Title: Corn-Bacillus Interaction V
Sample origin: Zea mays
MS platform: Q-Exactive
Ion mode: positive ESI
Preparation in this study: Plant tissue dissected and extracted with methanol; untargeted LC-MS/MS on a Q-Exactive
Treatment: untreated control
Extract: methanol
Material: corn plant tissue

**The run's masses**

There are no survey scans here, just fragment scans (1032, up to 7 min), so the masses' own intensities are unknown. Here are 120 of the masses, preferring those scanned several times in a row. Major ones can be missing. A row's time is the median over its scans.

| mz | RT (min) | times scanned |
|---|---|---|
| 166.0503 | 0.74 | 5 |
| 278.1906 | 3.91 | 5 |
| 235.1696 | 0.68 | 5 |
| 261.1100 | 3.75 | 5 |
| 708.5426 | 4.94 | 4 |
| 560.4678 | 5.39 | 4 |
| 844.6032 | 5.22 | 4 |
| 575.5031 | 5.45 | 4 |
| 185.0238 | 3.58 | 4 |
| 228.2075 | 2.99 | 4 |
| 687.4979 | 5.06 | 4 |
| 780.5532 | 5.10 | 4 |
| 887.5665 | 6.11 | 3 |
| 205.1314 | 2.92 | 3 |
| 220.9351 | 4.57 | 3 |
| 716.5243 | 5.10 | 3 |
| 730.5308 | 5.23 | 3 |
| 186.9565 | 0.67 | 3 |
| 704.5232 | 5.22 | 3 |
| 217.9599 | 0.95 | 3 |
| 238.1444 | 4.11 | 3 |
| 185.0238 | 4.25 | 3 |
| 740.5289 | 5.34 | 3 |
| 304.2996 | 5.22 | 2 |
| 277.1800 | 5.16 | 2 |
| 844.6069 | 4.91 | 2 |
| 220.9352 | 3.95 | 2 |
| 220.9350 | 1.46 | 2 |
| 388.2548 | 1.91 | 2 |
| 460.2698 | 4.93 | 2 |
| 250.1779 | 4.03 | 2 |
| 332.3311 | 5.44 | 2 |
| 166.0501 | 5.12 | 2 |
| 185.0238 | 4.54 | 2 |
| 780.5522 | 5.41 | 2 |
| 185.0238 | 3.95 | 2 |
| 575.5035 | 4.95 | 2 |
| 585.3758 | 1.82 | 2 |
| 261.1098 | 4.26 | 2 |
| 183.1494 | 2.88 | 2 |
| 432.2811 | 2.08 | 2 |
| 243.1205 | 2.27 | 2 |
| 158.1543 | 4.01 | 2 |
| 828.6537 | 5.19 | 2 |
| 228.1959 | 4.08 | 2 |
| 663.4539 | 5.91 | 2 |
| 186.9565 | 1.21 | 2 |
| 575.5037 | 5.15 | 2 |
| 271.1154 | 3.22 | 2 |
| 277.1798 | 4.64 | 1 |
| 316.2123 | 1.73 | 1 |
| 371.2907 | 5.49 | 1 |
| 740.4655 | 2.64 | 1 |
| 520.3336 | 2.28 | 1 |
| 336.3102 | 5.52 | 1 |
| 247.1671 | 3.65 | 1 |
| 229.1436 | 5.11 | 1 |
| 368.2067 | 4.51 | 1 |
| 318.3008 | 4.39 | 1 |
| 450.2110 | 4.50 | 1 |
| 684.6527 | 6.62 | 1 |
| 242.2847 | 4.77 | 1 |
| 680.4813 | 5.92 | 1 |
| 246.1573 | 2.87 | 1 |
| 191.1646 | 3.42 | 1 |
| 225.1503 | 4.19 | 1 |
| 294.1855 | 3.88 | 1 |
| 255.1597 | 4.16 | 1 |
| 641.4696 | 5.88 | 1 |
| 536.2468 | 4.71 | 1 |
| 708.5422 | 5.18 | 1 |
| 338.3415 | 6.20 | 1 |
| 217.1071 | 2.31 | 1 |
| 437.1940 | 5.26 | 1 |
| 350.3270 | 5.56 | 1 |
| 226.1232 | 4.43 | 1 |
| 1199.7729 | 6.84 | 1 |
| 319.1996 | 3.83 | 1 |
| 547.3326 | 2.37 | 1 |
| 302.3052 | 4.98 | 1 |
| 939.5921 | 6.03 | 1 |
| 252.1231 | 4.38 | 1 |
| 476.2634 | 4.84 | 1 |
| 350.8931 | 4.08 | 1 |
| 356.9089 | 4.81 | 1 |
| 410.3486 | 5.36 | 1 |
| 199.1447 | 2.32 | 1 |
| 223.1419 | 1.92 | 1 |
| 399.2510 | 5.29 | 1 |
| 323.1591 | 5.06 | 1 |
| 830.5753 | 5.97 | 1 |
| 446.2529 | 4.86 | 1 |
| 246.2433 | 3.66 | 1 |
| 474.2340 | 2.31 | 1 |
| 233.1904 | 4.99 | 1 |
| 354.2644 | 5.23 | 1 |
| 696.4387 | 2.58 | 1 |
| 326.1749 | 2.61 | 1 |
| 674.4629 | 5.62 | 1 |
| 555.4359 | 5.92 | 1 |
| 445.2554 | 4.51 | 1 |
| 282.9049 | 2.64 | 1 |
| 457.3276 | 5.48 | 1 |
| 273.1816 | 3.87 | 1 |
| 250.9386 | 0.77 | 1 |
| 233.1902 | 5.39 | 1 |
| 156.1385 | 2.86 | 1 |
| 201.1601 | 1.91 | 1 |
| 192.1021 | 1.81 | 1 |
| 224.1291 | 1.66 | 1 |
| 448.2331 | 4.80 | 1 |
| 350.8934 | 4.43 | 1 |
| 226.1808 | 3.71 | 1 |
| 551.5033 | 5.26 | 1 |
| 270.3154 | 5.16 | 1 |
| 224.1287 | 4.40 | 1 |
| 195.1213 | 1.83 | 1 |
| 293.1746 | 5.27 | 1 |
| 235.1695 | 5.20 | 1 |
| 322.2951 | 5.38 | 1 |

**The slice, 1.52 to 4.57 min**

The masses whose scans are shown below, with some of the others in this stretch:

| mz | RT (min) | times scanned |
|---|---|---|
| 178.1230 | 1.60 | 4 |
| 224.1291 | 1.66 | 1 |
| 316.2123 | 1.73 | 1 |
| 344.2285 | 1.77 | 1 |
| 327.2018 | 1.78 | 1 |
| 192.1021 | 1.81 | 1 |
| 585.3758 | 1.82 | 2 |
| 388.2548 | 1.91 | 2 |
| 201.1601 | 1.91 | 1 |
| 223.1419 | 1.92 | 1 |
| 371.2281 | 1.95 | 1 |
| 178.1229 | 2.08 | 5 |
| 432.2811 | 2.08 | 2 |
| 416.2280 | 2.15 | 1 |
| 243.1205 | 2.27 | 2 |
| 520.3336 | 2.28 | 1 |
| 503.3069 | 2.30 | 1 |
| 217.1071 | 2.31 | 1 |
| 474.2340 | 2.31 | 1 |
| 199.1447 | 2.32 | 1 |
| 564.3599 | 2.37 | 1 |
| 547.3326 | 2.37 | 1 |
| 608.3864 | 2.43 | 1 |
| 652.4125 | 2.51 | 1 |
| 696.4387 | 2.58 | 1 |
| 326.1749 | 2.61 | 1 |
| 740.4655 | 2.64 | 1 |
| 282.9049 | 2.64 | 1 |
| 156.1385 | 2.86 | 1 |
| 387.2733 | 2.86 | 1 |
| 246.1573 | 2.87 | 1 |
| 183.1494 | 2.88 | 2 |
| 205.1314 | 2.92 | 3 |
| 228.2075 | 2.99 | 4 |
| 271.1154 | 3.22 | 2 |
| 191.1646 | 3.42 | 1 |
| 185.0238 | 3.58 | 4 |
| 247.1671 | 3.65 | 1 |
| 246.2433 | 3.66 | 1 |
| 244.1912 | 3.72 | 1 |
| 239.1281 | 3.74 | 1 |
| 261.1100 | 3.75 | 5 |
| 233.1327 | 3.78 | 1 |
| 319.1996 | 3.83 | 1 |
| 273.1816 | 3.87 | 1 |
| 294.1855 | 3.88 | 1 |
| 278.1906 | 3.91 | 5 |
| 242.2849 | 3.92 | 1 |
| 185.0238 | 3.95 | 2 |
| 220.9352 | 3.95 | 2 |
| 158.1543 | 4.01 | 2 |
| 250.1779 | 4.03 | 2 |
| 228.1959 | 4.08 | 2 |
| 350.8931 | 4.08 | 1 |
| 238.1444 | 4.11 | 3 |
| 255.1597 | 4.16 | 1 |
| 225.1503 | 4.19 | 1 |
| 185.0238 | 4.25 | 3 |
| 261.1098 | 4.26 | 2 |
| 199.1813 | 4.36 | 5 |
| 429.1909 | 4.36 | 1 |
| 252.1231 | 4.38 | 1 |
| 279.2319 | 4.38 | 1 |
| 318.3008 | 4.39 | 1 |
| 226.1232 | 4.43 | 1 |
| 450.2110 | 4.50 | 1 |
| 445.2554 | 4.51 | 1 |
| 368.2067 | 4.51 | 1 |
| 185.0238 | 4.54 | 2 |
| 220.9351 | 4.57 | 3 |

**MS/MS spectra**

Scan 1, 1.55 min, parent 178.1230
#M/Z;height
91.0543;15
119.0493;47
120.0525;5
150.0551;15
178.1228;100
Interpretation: The ion is C11H16NO+.
Fragment ions:
91.0543 C7H7+ (loss of C4H9NO)
119.0493 C8H7O+ (loss of C3H9N)
178.1228 C11H16NO+ precursor

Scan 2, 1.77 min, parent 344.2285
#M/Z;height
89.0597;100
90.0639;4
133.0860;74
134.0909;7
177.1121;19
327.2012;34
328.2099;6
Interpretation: C14H30O8, seen as [M+NH4]+; assigned to heptaethylene glycol, OCCOCCOCCOCCOCCOCCOCCO. Class: Organooxygen compounds.
Candidates for C14H30O8 [M+NH4]+, with the chance of each:
0.96 heptaethylene glycol, OCCOCCOCCOCCOCCOCCOCCO
0.04 not listed
Fragment ions:
89.0597 C4H9O2+
133.0860 C6H13O3+
177.1121 C8H17O4+
327.2012 C14H31O8+ (loss of NH3)

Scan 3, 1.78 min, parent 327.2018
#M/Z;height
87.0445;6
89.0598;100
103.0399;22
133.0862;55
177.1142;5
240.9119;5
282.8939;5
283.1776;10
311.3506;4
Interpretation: Elutes with scan 2, and together they fit one molecule, C14H30O8, as [M+NH4]+ there and [M+H]+ here. C14H30O8, seen as [M+H]+; assigned to heptaethylene glycol, OCCOCCOCCOCCOCCOCCOCCO. Class: Organooxygen compounds.
Candidates for C14H30O8 [M+H]+, with the chance of each:
0.97 heptaethylene glycol, OCCOCCOCCOCCOCCOCCOCCO
0.03 not listed
Fragment ions:
87.0445 C4H7O2+
89.0598 C4H9O2+
103.0399 C4H7O3+
133.0862 C6H13O3+

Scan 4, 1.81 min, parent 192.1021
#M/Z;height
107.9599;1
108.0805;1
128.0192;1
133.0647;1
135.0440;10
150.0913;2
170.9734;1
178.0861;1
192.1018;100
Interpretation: The ion is C11H14NO2+.
Fragment ions:
108.0805 C7H10N+ (loss of C4H4O2)
133.0647 C9H9O+ (loss of C2H5NO)
135.0440 C8H7O2+ (loss of C3H7N)
150.0913 C9H12NO+ (loss of C2H2O)
178.0861 C10H12NO2+ (loss of CH2)
192.1018 C11H14NO2+ precursor

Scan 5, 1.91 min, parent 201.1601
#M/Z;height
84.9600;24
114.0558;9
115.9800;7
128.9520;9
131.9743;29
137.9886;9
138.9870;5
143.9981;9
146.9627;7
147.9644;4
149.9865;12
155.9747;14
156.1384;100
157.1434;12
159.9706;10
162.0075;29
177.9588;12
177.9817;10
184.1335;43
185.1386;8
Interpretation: The ion is C10H21N2O2+.
Fragment ions:
114.0558 C5H8NO2+ (loss of C5H13N)
156.1384 C9H18NO+ (loss of CH3NO)
184.1335 C10H18NO2+ (loss of NH3)

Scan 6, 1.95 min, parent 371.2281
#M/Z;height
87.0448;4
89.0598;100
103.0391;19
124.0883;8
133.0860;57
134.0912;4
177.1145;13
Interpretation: [M+H]+ of C16H34O9, probably Octaethylene glycol, OCCOCCOCCOCCOCCOCCOCCOCCO. Class: Organooxygen compounds.
Candidates for C16H34O9 [M+H]+, with the chance of each:
0.90 Octaethylene glycol, OCCOCCOCCOCCOCCOCCOCCOCCO
0.10 not listed
Fragment ions:
87.0448 C4H7O2+
89.0598 C4H9O2+
103.0391 C4H7O3+
133.0860 C6H13O3+

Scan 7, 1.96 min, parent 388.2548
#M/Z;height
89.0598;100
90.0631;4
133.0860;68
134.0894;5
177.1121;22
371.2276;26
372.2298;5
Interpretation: Elutes with scan 6, and together they fit one molecule, C16H34O9, as [M+H]+ there and [M+NH4]+ here. C16H34O9, seen as [M+NH4]+; assigned to Octaethylene glycol, OCCOCCOCCOCCOCCOCCOCCOCCO. Class: Organooxygen compounds.
Candidates for C16H34O9 [M+NH4]+, with the chance of each:
0.91 Octaethylene glycol, OCCOCCOCCOCCOCCOCCOCCOCCO
0.09 not listed
Fragment ions:
89.0598 C4H9O2+
133.0860 C6H13O3+
177.1121 C8H17O4+
371.2276 C16H35O9+ (loss of NH3)

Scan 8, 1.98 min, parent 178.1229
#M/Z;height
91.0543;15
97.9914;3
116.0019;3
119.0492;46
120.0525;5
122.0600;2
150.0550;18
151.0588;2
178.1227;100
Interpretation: The ion is C11H16NO+.
Fragment ions:
91.0543 C7H7+ (loss of C4H9NO)
119.0492 C8H7O+ (loss of C3H9N)
122.0600 C7H8NO+ (loss of C4H8)
178.1227 C11H16NO+ precursor

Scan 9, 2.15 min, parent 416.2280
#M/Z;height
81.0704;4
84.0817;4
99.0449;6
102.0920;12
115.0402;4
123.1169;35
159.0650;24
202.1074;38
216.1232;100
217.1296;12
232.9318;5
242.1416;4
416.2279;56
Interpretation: Likely formula C20H33NO8 ([M+H]+, ion C20H34NO8+).
Fragment ions:
81.0704 C6H9+
84.0817 C5H10N+
99.0449 C5H7O2+
102.0920 C5H12NO+
123.1169 C9H15+
159.0650 C7H11O4+
202.1074 C9H16NO4+
216.1232 C10H18NO4+
416.2279 C20H34NO8+ precursor

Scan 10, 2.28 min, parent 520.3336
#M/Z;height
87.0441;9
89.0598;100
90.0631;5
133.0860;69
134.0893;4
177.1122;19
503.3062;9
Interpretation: Neutral formula C22H46O12 ([M+NH4]+); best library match undecaethylene glycol, SMILES OCCOCCOCCOCCOCCOCCOCCOCCOCCOCCOCCO. Compound class: Organic oxygen compounds / Organooxygen compounds.
Fragment ions:
87.0441 C4H7O2+
89.0598 C4H9O2+
133.0860 C6H13O3+
177.1122 C8H17O4+
503.3062 C22H47O12+ (loss of NH3)

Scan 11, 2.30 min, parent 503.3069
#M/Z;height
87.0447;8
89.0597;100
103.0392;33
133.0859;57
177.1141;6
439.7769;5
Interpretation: Comes out with scan 10, and the two masses fit one molecule, C22H46O12, as [M+NH4]+ there and [M+H]+ here. C22H46O12, [M+H]+: undecaethylene glycol or an isomer (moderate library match). OCCOCCOCCOCCOCCOCCOCCOCCOCCOCCOCCO. Compound class: Organic oxygen compounds > Organooxygen compounds.
Fragment ions:
87.0447 C4H7O2+
89.0597 C4H9O2+
133.0859 C6H13O3+

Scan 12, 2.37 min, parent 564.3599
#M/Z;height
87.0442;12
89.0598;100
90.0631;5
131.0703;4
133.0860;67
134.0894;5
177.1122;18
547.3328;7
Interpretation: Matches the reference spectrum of dodecaethylene glycol. Formula C24H50O13, ion [M+NH4]+, structure OCCOCCOCCOCCOCCOCCOCCOCCOCCOCCOCCOCCO. Belongs to Organic oxygen compounds > Organooxygen compounds.
Fragment ions:
87.0442 C4H7O2+
89.0598 C4H9O2+
131.0703 C6H11O3+
133.0860 C6H13O3+
177.1122 C8H17O4+
547.3328 C24H51O13+ (loss of NH3)

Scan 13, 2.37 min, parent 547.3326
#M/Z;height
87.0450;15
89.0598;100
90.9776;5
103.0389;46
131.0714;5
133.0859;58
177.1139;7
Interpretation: Appears at about the same time as scan 12, and the two masses fit one molecule, C24H50O13, as [M+NH4]+ there and [M+H]+ here. [M+H]+ of C24H50O13, probably dodecaethylene glycol, OCCOCCOCCOCCOCCOCCOCCOCCOCCOCCOCCOCCO. Class: Organooxygen compounds.
Candidates for C24H50O13 [M+H]+, with the chance of each:
0.81 dodecaethylene glycol, OCCOCCOCCOCCOCCOCCOCCOCCOCCOCCOCCOCCO
0.19 not listed
Fragment ions:
87.0450 C4H7O2+
89.0598 C4H9O2+
103.0389 C4H7O3+
133.0859 C6H13O3+

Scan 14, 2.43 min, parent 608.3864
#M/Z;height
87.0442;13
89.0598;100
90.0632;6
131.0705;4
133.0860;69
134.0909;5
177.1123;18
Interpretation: Level 3: C26H54O14 | [M+NH4]+ | HO-PEG13-OH or isomer | OCCOCCOCCOCCOCCOCCOCCOCCOCCOCCOCCOCCOCCO.
Fragment ions:
87.0442 C4H7O2+
89.0598 C4H9O2+
133.0860 C6H13O3+
177.1123 C8H17O4+

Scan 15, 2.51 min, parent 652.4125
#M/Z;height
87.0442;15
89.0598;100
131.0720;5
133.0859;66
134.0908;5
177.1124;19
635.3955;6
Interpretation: C28H58O15, [M+NH4]+: HO-PEG14-OH or an isomer (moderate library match). OCCOCCOCCOCCOCCOCCOCCOCCOCCOCCOCCOCCOCCOCCO.
Fragment ions:
87.0442 C4H7O2+
89.0598 C4H9O2+
133.0859 C6H13O3+
177.1124 C8H17O4+

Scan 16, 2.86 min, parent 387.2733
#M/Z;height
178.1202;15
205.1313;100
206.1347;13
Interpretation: The ion is C20H36N4NaO2+.
Fragment ions:
178.1202 C9H17NNaO+
205.1313 C10H18N2NaO+

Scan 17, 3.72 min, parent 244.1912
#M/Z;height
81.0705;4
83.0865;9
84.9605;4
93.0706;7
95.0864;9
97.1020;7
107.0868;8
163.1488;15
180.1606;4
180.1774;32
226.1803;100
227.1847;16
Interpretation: Likely formula C13H25NO3 ([M+H]+, ion C13H26NO3+). Class: Fatty Acyls.
Candidates for C13H25NO3 [M+H]+, with the chance of each:
0.21 13-amino-13-oxotridecanoic acid, NC(=O)CCCCCCCCCCCC(=O)O (in silico)
0.79 not listed
Fragment ions:
81.0705 C6H9+
83.0865 C6H11+
93.0706 C7H9+
95.0864 C7H11+
97.1020 C7H13+
163.1488 C12H19+
226.1803 C13H24NO2+ (loss of H2O)

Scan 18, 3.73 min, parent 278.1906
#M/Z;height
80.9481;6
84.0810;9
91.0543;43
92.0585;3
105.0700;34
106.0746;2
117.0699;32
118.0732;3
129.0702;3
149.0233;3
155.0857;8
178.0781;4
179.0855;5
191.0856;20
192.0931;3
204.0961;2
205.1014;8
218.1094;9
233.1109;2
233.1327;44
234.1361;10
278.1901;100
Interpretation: The ion is C20H24N+. Class: Dibenzocycloheptenes.
Fragment ions:
84.0810 C5H10N+
91.0543 C7H7+
105.0700 C8H9+
117.0699 C9H9+
129.0702 C10H9+
155.0857 C12H11+
179.0855 C14H11+ (loss of C6H13N)
191.0856 C15H11+ (loss of C5H13N)
205.1014 C16H13+ (loss of C4H11N)
218.1094 C17H14+•
233.1327 C18H17+ (loss of C2H7N)
278.1901 C20H24N+ precursor

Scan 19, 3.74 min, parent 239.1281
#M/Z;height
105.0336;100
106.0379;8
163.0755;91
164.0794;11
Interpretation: Likely formula C13H18O4 ([M+H]+, ion C13H19O4+). Class: Benzene and substituted derivatives.
Fragment ions:
105.0336 C7H5O+
163.0755 C10H11O2+ (loss of C3H8O2)

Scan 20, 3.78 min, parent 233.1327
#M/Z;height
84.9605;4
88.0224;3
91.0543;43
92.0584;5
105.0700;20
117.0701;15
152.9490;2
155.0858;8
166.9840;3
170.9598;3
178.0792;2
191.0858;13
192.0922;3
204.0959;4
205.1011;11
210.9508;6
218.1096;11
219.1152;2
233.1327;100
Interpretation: The ion is C18H17+.
Fragment ions:
91.0543 C7H7+
105.0700 C8H9+
117.0701 C9H9+
155.0858 C12H11+ (loss of C6H6)
191.0858 C15H11+ (loss of C3H6)
205.1011 C16H13+ (loss of C2H4)
218.1096 C17H14+•
233.1327 C18H17+ precursor

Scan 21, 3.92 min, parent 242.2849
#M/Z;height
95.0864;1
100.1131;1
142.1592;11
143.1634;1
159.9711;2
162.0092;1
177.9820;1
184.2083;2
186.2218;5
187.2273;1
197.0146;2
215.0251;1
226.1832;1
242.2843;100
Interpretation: C16H36N, seen as [M]+; assigned to Tetrabutylammonium, CCCC[N+](CCCC)(CCCC)CCCC. Class: Organonitrogen compounds.
Candidates for C16H36N [M]+, with the chance of each:
0.95 Tetrabutylammonium, CCCC[N+](CCCC)(CCCC)CCCC
0.05 not listed
Fragment ions:
100.1131 C6H14N+
142.1592 C9H20N+
186.2218 C12H28N+ (loss of C4H8)
242.2843 C16H36N+ precursor

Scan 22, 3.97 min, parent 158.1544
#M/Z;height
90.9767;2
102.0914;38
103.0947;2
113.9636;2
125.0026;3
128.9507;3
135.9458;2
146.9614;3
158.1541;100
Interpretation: Likely formula C9H19NO ([M+H]+, ion C9H20NO+).
Fragment ions:
102.0914 C5H12NO+ (loss of C4H8)
158.1541 C9H20NO+ precursor

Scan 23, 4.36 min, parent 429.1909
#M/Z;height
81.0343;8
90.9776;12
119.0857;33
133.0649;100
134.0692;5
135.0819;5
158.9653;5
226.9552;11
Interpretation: The ion is C24H29O7+. This scan alone may not settle the call.
Fragment ions:
81.0343 C5H5O+
119.0857 C9H11+
133.0649 C9H9O+

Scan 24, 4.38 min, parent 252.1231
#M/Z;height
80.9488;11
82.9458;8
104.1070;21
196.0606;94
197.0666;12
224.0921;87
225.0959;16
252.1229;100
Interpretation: [M+H]+ of C13H17NO4, probably CCOC(=O)c1cc(C(=O)OCC)c(C)nc1C.
Candidates for C13H17NO4 [M+H]+, with the chance of each:
0.74 CCOC(=O)c1cc(C(=O)OCC)c(C)nc1C
0.26 not listed
Fragment ions:
104.1070 C5H14NO+
196.0606 C9H10NO4+ (loss of C4H8)
224.0921 C11H14NO4+ (loss of C2H4)
252.1229 C13H18NO4+ precursor

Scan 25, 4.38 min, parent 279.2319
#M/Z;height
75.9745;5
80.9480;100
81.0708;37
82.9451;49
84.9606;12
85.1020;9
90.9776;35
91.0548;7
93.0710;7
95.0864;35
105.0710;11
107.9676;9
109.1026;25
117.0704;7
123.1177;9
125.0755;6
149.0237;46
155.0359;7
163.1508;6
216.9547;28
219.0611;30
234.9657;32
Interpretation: Ion formula probably C18H31O2+. This scan alone may not settle the call. Some main peaks are unassigned, so the spectrum may be mixed.

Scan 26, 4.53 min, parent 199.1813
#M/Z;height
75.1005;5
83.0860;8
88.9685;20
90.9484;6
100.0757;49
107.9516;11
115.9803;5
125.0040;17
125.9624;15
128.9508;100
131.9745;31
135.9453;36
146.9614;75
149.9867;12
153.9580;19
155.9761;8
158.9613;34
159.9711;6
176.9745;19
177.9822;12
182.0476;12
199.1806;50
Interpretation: Ion formula probably C11H23N2O+. This spectrum alone may not be enough to confirm it. Some main peaks are unassigned, so the spectrum may be mixed.

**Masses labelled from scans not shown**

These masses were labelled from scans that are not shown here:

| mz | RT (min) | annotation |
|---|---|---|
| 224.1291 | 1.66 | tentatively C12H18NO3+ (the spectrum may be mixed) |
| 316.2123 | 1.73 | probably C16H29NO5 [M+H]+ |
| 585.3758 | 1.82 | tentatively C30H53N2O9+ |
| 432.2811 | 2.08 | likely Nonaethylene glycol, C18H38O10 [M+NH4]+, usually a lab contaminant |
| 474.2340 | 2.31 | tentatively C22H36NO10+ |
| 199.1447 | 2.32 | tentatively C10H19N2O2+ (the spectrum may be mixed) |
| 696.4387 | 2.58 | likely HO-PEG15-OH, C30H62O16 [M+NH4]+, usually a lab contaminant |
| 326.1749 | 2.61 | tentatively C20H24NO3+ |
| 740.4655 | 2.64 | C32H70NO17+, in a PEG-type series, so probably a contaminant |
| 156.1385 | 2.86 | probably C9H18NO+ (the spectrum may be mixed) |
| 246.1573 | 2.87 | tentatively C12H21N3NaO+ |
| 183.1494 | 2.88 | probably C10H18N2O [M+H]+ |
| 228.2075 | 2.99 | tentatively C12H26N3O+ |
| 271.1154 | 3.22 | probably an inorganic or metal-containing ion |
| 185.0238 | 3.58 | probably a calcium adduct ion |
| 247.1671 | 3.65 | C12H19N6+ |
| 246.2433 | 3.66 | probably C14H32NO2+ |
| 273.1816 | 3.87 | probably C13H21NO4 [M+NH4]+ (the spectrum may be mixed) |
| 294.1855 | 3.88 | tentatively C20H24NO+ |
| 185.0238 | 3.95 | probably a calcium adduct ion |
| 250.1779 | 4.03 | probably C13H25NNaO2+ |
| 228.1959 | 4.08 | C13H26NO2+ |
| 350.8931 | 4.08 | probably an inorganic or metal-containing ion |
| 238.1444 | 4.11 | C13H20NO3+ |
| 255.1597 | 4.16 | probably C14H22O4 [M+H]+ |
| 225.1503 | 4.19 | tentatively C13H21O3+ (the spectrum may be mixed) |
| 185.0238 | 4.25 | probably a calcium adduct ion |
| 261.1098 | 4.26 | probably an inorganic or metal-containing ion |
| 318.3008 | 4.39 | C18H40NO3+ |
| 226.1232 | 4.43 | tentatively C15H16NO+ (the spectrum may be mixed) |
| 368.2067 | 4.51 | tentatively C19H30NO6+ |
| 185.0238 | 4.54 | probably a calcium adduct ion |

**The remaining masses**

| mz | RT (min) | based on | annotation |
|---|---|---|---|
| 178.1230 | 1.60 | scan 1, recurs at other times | C11H16NO+ (perhaps background, or a peak's tail) |
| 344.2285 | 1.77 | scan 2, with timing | probably [M+NH4]+ of the molecule that gives 327.2018 (heptaethylene glycol), usually a lab contaminant |
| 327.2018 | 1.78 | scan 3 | heptaethylene glycol, C14H30O8 [M+H]+, usually a lab contaminant |
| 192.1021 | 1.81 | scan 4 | C11H14NO2+ |
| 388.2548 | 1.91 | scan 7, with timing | probably [M+NH4]+ of the molecule that gives 371.2281 (likely Octaethylene glycol), usually a lab contaminant |
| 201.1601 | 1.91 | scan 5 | C10H21N2O2+ |
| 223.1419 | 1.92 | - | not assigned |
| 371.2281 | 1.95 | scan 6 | likely Octaethylene glycol, C16H34O9 [M+H]+, usually a lab contaminant |
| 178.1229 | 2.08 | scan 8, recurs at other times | C11H16NO+ (perhaps background, or a peak's tail) |
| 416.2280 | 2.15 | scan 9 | probably C20H33NO8 [M+H]+ |
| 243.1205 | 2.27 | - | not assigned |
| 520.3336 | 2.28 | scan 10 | putatively undecaethylene glycol, C22H46O12 [M+NH4]+, usually a lab contaminant |
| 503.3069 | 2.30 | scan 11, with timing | probably [M+H]+ of the molecule that gives 520.3336 (putatively undecaethylene glycol), usually a lab contaminant |
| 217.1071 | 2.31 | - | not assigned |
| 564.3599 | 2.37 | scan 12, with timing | probably [M+NH4]+ of the molecule that gives 547.3326 (likely dodecaethylene glycol), usually a lab contaminant |
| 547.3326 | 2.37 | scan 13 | likely dodecaethylene glycol, C24H50O13 [M+H]+, usually a lab contaminant |
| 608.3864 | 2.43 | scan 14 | tentatively HO-PEG13-OH or an isomer, C26H54O14 [M+NH4]+, usually a lab contaminant |
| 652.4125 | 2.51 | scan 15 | tentatively HO-PEG14-OH or an isomer, C28H58O15 [M+NH4]+, usually a lab contaminant |
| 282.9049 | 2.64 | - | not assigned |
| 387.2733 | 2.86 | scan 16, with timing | probably [2M+Na]+ of the molecule that gives 183.1494 (C10H18N2O) |
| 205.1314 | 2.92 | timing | probably [M+Na]+ of the molecule that gives 183.1494 (C10H18N2O) |
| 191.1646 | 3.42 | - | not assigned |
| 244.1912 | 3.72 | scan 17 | probably C13H25NO3 [M+H]+ |
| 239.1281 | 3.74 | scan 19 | probably C13H18O4 [M+H]+ |
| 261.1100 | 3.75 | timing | probably [M+Na]+ of the molecule that gives 239.1281 (C13H18O4) |
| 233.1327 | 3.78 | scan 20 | C18H17+ |
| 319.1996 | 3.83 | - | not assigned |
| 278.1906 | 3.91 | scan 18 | C20H24N+ |
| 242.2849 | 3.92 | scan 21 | Tetrabutylammonium, C16H36N [M]+, usually a lab contaminant |
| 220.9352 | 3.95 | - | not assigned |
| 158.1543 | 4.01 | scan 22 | probably C9H19NO [M+H]+ |
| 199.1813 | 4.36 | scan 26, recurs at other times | tentatively C11H23N2O+ (the spectrum may be mixed) (perhaps background, or a peak's tail) |
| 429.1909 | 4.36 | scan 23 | probably C24H29O7+ |
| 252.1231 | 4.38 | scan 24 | likely CCOC(=O)c1cc(C(=O)OCC)c(C)nc1C, C13H17NO4 [M+H]+ |
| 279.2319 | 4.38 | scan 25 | tentatively C18H31O2+ (the spectrum may be mixed) |
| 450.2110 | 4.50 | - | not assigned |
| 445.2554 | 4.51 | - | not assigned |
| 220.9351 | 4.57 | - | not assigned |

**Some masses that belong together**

- At 1.78 min, 2 masses probably come from one molecule, heptaethylene glycol (C14H30O8), usually a lab contaminant: 327.2018 [M+H]+ and 344.2285 [M+NH4]+.
- At 1.95 min, 2 masses probably come from one molecule, likely Octaethylene glycol (C16H34O9), usually a lab contaminant: 371.2281 [M+H]+ and 388.2548 [M+NH4]+.
- At 2.28 min, 2 masses probably come from one molecule, putatively undecaethylene glycol (C22H46O12), usually a lab contaminant: 520.3336 [M+NH4]+ and 503.3069 [M+H]+.
- At 2.37 min, 2 masses probably come from one molecule, likely dodecaethylene glycol (C24H50O13), usually a lab contaminant: 547.3326 [M+H]+ and 564.3599 [M+NH4]+.
- At 2.88 min, 3 masses probably come from one molecule, C10H18N2O: 183.1494 [M+H]+, 205.1314 [M+Na]+ and 387.2733 [2M+Na]+.
- At 3.74 min, 2 masses probably come from one molecule, C13H18O4: 239.1281 [M+H]+ and 261.1100 [M+Na]+.